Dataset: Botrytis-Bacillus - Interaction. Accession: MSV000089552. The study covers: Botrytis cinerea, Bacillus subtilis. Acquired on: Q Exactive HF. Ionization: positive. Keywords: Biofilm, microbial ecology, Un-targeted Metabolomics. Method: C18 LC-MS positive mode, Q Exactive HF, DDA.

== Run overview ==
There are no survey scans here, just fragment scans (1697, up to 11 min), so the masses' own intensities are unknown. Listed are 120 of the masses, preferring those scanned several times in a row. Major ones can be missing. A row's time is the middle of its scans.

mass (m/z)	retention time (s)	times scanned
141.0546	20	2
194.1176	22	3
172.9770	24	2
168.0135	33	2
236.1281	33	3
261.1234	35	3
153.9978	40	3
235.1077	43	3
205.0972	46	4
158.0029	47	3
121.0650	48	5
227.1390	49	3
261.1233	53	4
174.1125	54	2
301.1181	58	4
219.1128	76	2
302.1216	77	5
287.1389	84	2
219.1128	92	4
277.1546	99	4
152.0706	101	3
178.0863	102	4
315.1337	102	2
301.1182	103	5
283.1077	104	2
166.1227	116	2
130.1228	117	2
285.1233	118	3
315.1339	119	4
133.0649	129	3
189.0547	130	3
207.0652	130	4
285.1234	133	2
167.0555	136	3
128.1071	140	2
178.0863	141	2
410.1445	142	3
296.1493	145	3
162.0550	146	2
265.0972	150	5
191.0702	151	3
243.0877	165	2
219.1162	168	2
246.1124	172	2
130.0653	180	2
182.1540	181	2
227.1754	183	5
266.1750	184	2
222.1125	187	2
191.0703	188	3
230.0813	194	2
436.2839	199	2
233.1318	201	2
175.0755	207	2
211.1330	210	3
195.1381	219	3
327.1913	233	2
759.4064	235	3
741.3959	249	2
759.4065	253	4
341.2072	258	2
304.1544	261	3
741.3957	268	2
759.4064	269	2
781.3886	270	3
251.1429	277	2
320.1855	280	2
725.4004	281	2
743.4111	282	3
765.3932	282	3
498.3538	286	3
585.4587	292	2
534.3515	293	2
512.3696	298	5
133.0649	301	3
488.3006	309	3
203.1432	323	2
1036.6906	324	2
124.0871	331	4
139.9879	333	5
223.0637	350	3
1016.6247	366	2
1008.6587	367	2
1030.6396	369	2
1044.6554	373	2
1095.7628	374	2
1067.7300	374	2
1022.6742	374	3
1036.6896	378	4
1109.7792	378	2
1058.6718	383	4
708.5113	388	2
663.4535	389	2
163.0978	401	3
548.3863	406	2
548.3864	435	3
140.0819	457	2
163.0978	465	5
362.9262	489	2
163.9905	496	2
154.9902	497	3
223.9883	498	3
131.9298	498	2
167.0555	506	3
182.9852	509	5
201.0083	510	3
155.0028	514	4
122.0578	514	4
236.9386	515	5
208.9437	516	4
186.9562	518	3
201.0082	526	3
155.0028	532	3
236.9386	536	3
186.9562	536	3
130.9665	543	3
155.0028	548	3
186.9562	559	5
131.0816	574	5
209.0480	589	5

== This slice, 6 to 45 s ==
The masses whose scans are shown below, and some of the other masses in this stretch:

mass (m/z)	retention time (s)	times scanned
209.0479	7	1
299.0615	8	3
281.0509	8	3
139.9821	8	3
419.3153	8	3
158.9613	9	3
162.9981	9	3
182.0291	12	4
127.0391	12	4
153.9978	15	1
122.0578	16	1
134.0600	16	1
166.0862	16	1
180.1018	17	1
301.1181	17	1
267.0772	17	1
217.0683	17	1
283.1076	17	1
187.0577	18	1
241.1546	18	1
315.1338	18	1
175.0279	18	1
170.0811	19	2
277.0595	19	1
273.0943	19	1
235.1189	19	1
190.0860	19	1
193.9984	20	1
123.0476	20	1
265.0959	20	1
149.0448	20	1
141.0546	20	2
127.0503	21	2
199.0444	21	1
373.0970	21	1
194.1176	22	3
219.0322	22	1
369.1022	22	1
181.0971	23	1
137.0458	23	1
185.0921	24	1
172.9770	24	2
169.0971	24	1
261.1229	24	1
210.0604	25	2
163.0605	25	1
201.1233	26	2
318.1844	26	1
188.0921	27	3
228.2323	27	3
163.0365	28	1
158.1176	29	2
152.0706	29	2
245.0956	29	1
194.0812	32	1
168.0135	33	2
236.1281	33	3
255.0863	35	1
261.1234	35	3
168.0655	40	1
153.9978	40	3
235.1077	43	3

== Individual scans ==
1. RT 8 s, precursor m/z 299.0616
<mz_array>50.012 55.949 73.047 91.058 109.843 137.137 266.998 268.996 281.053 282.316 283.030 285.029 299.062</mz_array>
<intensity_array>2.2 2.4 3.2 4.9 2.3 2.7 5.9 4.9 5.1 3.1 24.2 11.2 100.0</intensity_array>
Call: Reads as metal adduct ion. Confidence 0.52.

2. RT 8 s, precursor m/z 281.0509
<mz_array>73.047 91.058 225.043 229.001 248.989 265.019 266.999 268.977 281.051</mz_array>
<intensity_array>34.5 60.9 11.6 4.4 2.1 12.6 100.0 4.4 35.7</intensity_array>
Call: Reads as siloxane background ion. Confidence 0.95.

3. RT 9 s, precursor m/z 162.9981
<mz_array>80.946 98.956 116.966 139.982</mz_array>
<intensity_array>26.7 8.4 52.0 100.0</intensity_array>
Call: Reads as inorganic or metal-containing ion. Confidence 0.80.

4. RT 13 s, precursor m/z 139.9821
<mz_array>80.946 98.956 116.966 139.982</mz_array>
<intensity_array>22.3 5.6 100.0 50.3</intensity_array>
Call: Reads as inorganic or metal-containing ion. Confidence 0.80.

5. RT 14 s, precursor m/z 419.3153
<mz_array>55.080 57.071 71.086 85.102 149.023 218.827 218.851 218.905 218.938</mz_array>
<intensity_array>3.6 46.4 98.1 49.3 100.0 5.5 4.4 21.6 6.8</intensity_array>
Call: C26H43O4+; most likely C26H42O4 as [M+H]+. No structure assigned. Confidence 0.97.
Annotated peaks: 57.071 = C4H9+ | 71.086 = C5H11+ | 85.102 = C6H13+ | 149.023 = C8H5O3+

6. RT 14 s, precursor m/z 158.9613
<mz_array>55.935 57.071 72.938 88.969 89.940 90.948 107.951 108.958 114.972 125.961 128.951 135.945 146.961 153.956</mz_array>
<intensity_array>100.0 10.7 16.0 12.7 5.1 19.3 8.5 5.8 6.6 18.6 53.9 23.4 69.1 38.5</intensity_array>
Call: Reads as salt cluster ion. Confidence 0.80.

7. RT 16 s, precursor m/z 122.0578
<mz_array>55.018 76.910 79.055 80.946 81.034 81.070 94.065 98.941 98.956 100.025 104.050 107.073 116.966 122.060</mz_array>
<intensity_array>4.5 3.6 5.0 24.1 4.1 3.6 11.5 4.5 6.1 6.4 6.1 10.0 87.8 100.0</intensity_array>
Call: Reads as inorganic or metal-containing ion. Confidence 0.80.

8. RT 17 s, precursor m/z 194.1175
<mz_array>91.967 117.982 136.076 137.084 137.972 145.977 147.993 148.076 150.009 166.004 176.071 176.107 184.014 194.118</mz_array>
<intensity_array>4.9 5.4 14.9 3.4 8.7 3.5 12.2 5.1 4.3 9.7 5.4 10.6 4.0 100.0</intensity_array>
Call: Ion formula probably C11H16NO2+.

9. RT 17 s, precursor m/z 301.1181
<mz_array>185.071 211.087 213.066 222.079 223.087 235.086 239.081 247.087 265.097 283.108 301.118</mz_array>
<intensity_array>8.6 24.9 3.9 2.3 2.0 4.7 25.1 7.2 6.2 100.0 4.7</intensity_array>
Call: Tentatively 3,4,5-trihydroxy-1-(9H-pyrido[3,4-b]indol-1-yl)pentan-1-one, O=C(CC(O)C(O)CO)c1nccc2c1[nH]c1ccccc12 (C16H16N2O4, [M+H]+). Confidence 0.64. Likely class: Harmala alkaloids.
Candidates for C16H16N2O4 [M+H]+, with the chance of each: 3,4,5-trihydroxy-1-(9H-pyrido[3,4-b]indol-1-yl)pentan-1-one, O=C(CC(O)C(O)CO)c1nccc2c1[nH]c1ccccc12, p=0.64 | 3,4,5-trihydroxy-2-(9H-pyrido[3,4-b]indol-1-yl)pentanal, O=CC(c1nccc2c1[nH]c1ccccc12)C(O)C(O)CO, p=0.03 | none of these, p=0.33
Annotated peaks: 185.071 = C11H9N2O+ | 211.087 = C13H11N2O+ | 235.086 = C15H11N2O+ | 239.081 = C14H11N2O2+ | 247.087 = C16H11N2O+ | 265.097 = C16H13N2O2+ | 283.108 = C16H15N2O3+ | 301.118 = C16H17N2O4+ precursor

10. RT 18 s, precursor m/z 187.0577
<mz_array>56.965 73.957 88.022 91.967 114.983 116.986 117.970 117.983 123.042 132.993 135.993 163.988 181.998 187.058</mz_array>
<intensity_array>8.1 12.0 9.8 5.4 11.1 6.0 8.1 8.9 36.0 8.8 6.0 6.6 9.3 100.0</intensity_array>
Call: The ion is C6H12NaO5+. This ion alone may not settle the call.

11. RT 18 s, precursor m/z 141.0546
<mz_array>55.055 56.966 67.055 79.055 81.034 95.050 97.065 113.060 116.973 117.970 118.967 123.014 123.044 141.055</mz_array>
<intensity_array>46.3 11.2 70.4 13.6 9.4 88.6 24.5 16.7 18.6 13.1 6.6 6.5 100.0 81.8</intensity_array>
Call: C7H9O3+; most likely C7H8O3 as [M+H]+. No structure assigned. Confidence 0.82.
Annotated peaks: 55.055 = C4H7+ | 67.055 = C5H7+ | 79.055 = C6H7+ | 81.034 = C5H5O+ | 95.050 = C6H7O+ | 97.065 = C6H9O+ | 113.060 = C6H9O2+ | 123.044 = C7H7O2+ | 141.055 = C7H9O3+ precursor

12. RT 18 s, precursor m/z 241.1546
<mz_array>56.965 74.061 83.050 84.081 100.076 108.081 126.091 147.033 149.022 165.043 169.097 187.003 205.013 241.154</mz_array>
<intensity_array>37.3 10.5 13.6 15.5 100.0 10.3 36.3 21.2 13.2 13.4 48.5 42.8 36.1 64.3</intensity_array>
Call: The ion is C12H21N2O3+. Confidence 0.99.
Annotated peaks: 74.061 = C3H8NO+ | 83.050 = C5H7O+ | 84.081 = C5H10N+ | 100.076 = C5H10NO+ | 108.081 = C7H10N+ | 126.091 = C7H12NO+ | 169.097 = C8H13N2O2+ | 241.154 = C12H21N2O3+ precursor

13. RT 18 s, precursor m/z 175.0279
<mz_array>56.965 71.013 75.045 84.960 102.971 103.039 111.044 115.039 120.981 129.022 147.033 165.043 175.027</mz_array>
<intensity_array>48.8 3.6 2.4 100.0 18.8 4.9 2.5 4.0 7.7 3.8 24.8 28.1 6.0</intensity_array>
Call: Probably not a sample metabolite as such: calcium adduct ion, CaC5H11O4+. Confidence 0.69.

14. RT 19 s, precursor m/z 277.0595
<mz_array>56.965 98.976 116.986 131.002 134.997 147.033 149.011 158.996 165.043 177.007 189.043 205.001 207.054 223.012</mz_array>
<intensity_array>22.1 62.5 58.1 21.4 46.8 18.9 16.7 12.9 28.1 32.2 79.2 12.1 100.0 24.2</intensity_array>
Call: Probably not a sample metabolite as such: calcium adduct ion, CaC9H17O7+. Confidence 0.93.

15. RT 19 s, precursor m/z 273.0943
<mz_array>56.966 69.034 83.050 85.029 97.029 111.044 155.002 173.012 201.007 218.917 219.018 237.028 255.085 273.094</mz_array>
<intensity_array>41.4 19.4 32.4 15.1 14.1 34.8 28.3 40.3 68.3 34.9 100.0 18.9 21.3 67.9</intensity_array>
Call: Ion formula probably C10H18NaO7+. This scan alone may not settle the call. Much of the strong signal is not assigned to this ion.

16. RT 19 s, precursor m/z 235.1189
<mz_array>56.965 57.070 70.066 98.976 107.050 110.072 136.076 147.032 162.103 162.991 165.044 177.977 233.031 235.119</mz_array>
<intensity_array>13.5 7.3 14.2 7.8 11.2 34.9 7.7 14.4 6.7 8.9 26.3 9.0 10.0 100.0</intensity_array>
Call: Ion formula probably C11H15N4O2+. This scan alone may not settle the call.

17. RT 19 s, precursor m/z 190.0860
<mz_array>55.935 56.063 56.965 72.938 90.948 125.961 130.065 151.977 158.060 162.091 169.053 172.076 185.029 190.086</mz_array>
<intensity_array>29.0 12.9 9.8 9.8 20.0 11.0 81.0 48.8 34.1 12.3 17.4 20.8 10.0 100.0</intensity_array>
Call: C11H12NO2+; most likely C11H11NO2 as [M+H]+. No structure assigned. Confidence 0.89.
Annotated peaks: 130.065 = C9H8N+ | 158.060 = C10H8NO+ | 162.091 = C10H12NO+ | 172.076 = C11H10NO+ | 190.086 = C11H12NO2+ precursor

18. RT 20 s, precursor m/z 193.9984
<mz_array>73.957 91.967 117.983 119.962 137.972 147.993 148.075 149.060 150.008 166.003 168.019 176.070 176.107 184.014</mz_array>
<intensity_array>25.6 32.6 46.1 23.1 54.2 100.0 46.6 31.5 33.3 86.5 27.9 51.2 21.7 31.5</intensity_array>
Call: Ion formula probably C7H6ClNNaO2+. Confidence 0.83.
Annotated peaks: 119.962 = C4ClNNa+ | 137.972 = C4H2ClNNaO+ | 147.993 = C6H4ClNNa+ | 150.008 = C6H6ClNNa+ | 166.003 = C6H6ClNNaO+

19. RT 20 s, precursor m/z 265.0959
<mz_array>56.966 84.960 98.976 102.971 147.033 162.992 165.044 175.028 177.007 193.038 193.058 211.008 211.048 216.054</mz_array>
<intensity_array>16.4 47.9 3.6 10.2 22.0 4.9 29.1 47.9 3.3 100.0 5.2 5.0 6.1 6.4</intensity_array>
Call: Probably not a sample metabolite as such: calcium adduct ion, CaC9H21O6+. Confidence 0.94.

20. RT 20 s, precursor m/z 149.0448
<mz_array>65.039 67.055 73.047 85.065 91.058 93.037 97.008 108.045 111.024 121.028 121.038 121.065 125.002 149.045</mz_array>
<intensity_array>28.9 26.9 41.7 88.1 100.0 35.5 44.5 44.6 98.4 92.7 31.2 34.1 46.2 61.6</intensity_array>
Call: Unknown.

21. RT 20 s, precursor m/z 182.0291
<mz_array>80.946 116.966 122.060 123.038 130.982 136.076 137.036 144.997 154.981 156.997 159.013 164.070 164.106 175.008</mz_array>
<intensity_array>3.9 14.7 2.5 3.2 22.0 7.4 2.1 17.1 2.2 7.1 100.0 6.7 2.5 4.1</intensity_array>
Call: Reads as inorganic or metal-containing ion. This scan alone may not settle the call. Confidence 0.78.

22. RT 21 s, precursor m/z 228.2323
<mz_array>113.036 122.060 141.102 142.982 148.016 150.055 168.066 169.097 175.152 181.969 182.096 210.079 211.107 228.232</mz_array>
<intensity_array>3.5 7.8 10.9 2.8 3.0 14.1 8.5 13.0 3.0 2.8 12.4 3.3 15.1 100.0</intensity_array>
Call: Ion formula probably C14H30NO+. This scan alone may not settle the call.

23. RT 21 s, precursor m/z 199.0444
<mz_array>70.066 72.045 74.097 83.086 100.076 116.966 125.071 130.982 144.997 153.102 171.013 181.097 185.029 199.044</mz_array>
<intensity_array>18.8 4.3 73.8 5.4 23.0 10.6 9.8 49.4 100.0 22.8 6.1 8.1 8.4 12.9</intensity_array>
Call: Precursor loses C5H8 to 130.982.

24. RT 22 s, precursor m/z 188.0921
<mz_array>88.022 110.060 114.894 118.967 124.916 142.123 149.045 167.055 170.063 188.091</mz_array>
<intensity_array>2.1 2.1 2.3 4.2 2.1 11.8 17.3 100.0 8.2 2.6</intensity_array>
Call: Reads as siloxane background ion. Confidence 0.95.

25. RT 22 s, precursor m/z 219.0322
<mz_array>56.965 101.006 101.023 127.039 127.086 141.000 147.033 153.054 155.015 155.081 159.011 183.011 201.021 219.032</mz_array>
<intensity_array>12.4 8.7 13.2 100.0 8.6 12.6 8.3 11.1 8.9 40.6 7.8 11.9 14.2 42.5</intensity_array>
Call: Ion formula probably C8H11O5S+. Confidence 0.82.
Annotated peaks: 101.006 = C4H5OS+ | 101.023 = C4H5O3+ | 127.039 = C6H7O3+ | 141.000 = C6H5O2S+ | 153.054 = C8H9O3+ | 159.011 = C6H7O3S+ | 183.011 = C8H7O3S+ | 201.021 = C8H9O4S+ | 219.032 = C8H11O5S+ precursor

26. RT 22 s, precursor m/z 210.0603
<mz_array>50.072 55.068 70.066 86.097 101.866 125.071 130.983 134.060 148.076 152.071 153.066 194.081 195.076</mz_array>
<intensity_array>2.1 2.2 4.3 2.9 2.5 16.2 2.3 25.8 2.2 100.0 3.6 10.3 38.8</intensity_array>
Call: By mass alone: 152.071 C8H10NO2+, 134.060 C8H8NO+.

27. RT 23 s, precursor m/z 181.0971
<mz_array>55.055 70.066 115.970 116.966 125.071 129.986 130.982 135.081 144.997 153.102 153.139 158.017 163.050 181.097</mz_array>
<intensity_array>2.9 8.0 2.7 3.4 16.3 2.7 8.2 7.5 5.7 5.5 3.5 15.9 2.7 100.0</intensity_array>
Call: The ion is C9H13N2O2+. This scan alone may not settle the call.

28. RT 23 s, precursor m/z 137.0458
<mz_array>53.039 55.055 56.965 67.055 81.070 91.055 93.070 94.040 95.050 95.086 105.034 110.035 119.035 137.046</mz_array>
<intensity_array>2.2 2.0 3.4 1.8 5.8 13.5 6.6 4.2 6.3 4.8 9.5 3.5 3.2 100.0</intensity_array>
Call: C5H5N4O+; most likely C5H4N4O as [M+H]+. No structure assigned.

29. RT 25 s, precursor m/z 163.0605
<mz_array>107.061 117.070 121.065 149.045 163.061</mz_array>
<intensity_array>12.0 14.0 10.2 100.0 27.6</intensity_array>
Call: Reads as siloxane background ion. Confidence 0.95.

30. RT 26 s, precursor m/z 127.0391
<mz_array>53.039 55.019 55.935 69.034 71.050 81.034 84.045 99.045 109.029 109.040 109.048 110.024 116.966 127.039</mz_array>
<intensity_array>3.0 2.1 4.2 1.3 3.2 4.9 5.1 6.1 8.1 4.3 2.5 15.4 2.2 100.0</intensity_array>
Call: The ion is C6H7O3+.

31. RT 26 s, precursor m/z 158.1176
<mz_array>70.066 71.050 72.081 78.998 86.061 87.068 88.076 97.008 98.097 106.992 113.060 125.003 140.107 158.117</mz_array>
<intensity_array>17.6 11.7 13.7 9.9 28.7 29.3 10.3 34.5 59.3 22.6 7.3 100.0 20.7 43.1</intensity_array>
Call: C8H16NO2+; most likely C8H15NO2 as [M+H]+. No structure assigned. Confidence 0.75.
Annotated peaks: 70.066 = C4H8N+ | 71.050 = C4H7O+ | 72.081 = C4H10N+ | 86.061 = C4H8NO+ | 88.076 = C4H10NO+ | 98.097 = C6H12N+ | 113.060 = C6H9O2+ | 140.107 = C8H14NO+ | 158.117 = C8H16NO2+ precursor

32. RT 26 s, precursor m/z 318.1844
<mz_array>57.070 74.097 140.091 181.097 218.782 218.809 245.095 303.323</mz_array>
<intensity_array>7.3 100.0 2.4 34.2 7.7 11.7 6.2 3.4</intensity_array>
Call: By mass alone: 74.097 C4H12N+. Tentative formulas, best first: C14H28N3O3S+, score 0.35.

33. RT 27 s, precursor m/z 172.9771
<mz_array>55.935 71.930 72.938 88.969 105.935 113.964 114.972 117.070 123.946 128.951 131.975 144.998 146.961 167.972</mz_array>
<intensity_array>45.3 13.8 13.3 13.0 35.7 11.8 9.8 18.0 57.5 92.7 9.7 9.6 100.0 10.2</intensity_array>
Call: Reads as inorganic or metal-containing ion. Confidence 0.80.

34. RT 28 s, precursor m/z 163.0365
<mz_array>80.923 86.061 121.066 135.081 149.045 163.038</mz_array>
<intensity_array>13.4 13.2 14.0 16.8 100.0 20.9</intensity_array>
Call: Reads as siloxane background ion. This scan alone may not settle the call. Confidence 0.93.

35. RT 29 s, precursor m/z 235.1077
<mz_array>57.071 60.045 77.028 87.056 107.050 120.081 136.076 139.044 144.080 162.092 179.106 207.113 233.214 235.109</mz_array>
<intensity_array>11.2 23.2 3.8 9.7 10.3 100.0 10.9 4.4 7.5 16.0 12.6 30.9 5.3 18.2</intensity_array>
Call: C12H15N2O3+; most likely C12H14N2O3 as [M+H]+. No structure assigned. Confidence 0.73. Likely class: Carboxylic acids and derivatives.
Candidates, with the chance of each: CYCLO(-PHE-SER), O=C1NC(Cc2ccccc2)C(=O)NC1CO as [M+H]+, p=0.39 | cyclo(L-Tyr-Ala), CC1NC(=O)C(Cc2ccc(O)cc2)NC1=O as [M+H]+, p=0.04 | Ser-phe, NC(CO)C(=O)NC(Cc1ccccc1)C(=O)O as [M+H-H2O]+, p=0.04 | none of these, p=0.53
Annotated peaks: 57.071 = C4H9+ | 60.045 = C2H6NO+ | 87.056 = C3H7N2O+ | 107.050 = C7H7O+ | 120.081 = C8H10N+ | 136.076 = C8H10NO+ | 144.080 = C10H10N+ | 162.092 = C10H12NO+ | 179.106 = C11H15O2+ | 207.113 = C11H15N2O2+ | 235.109 = C12H15N2O3+ precursor

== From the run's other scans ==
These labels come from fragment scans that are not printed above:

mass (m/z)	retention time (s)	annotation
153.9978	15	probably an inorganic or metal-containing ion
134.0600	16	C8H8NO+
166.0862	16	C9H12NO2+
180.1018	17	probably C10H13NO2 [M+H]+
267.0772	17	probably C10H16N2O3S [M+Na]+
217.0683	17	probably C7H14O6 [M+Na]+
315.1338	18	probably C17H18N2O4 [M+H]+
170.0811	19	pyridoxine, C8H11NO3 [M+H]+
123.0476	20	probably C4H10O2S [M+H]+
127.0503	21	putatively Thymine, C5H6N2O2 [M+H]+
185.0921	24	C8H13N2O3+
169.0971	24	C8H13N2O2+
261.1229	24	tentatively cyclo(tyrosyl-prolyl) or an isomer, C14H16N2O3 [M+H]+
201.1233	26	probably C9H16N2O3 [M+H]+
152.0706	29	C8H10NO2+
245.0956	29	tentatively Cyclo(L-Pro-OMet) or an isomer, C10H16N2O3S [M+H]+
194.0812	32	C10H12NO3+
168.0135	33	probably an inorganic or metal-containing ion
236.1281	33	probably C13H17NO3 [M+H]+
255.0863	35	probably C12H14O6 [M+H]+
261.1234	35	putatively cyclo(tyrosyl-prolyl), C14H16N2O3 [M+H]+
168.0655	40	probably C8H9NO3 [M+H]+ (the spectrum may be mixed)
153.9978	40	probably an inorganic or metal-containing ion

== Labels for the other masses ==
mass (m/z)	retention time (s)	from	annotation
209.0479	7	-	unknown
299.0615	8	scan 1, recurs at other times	probably a metal adduct ion (perhaps background, or a peak's tail)
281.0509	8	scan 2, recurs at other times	probably a siloxane background ion (perhaps background, or a peak's tail)
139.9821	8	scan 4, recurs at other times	probably an inorganic or metal-containing ion (perhaps background, or a peak's tail)
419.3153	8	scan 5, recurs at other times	probably C26H42O4 [M+H]+ (perhaps background, or a peak's tail)
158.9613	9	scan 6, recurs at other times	probably a salt cluster ion (perhaps background, or a peak's tail)
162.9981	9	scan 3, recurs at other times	probably an inorganic or metal-containing ion (perhaps background, or a peak's tail)
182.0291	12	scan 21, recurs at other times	probably an inorganic or metal-containing ion (perhaps background, or a peak's tail)
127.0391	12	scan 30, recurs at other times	probably C6H7O3+ (perhaps background, or a peak's tail)
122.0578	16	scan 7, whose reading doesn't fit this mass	unknown
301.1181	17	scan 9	tentatively 3,4,5-trihydroxy-1-(9H-pyrido[3,4-b]indol-1-yl)pentan-1-one, C16H16N2O4 [M+H]+
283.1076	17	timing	probably [M+H-H2O]+ of the molecule that gives 301.1181 (C16H16N2O4)
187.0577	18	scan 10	probably C6H12NaO5+
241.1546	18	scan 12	C12H21N2O3+
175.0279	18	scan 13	probably a calcium adduct ion
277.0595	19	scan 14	probably a calcium adduct ion
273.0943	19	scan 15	tentatively C10H18NaO7+ (the spectrum may be mixed)
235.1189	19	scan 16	tentatively C11H15N4O2+
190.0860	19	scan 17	probably C11H11NO2 [M+H]+
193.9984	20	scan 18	tentatively C7H6ClNNaO2+
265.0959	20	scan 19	probably a calcium adduct ion
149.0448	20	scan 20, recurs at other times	unknown (perhaps background, or a peak's tail)
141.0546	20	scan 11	probably C7H8O3 [M+H]+
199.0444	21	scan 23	unknown
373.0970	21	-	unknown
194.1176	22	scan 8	tentatively C11H16NO2+
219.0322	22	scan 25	tentatively C8H11O5S+
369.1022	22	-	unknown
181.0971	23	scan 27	probably C9H13N2O2+
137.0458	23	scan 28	probably C5H4N4O [M+H]+
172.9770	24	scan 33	probably an inorganic or metal-containing ion
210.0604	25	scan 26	unknown
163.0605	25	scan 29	probably a siloxane background ion
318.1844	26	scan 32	unknown
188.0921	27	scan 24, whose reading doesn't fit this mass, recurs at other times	unknown (perhaps background, or a peak's tail)
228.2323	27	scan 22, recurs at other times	tentatively C14H30NO+ (perhaps background, or a peak's tail)
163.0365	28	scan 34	probably a siloxane background ion
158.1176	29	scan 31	probably C8H15NO2 [M+H]+
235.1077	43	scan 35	probably C12H14N2O3 [M+H]+

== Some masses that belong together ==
- At 17 s, 2 masses probably come from one molecule, tentatively 3,4,5-trihydroxy-1-(9H-pyrido[3,4-b]indol-1-yl)pentan-1-one (C16H16N2O4): 301.1181 [M+H]+ and 283.1076 [M+H-H2O]+.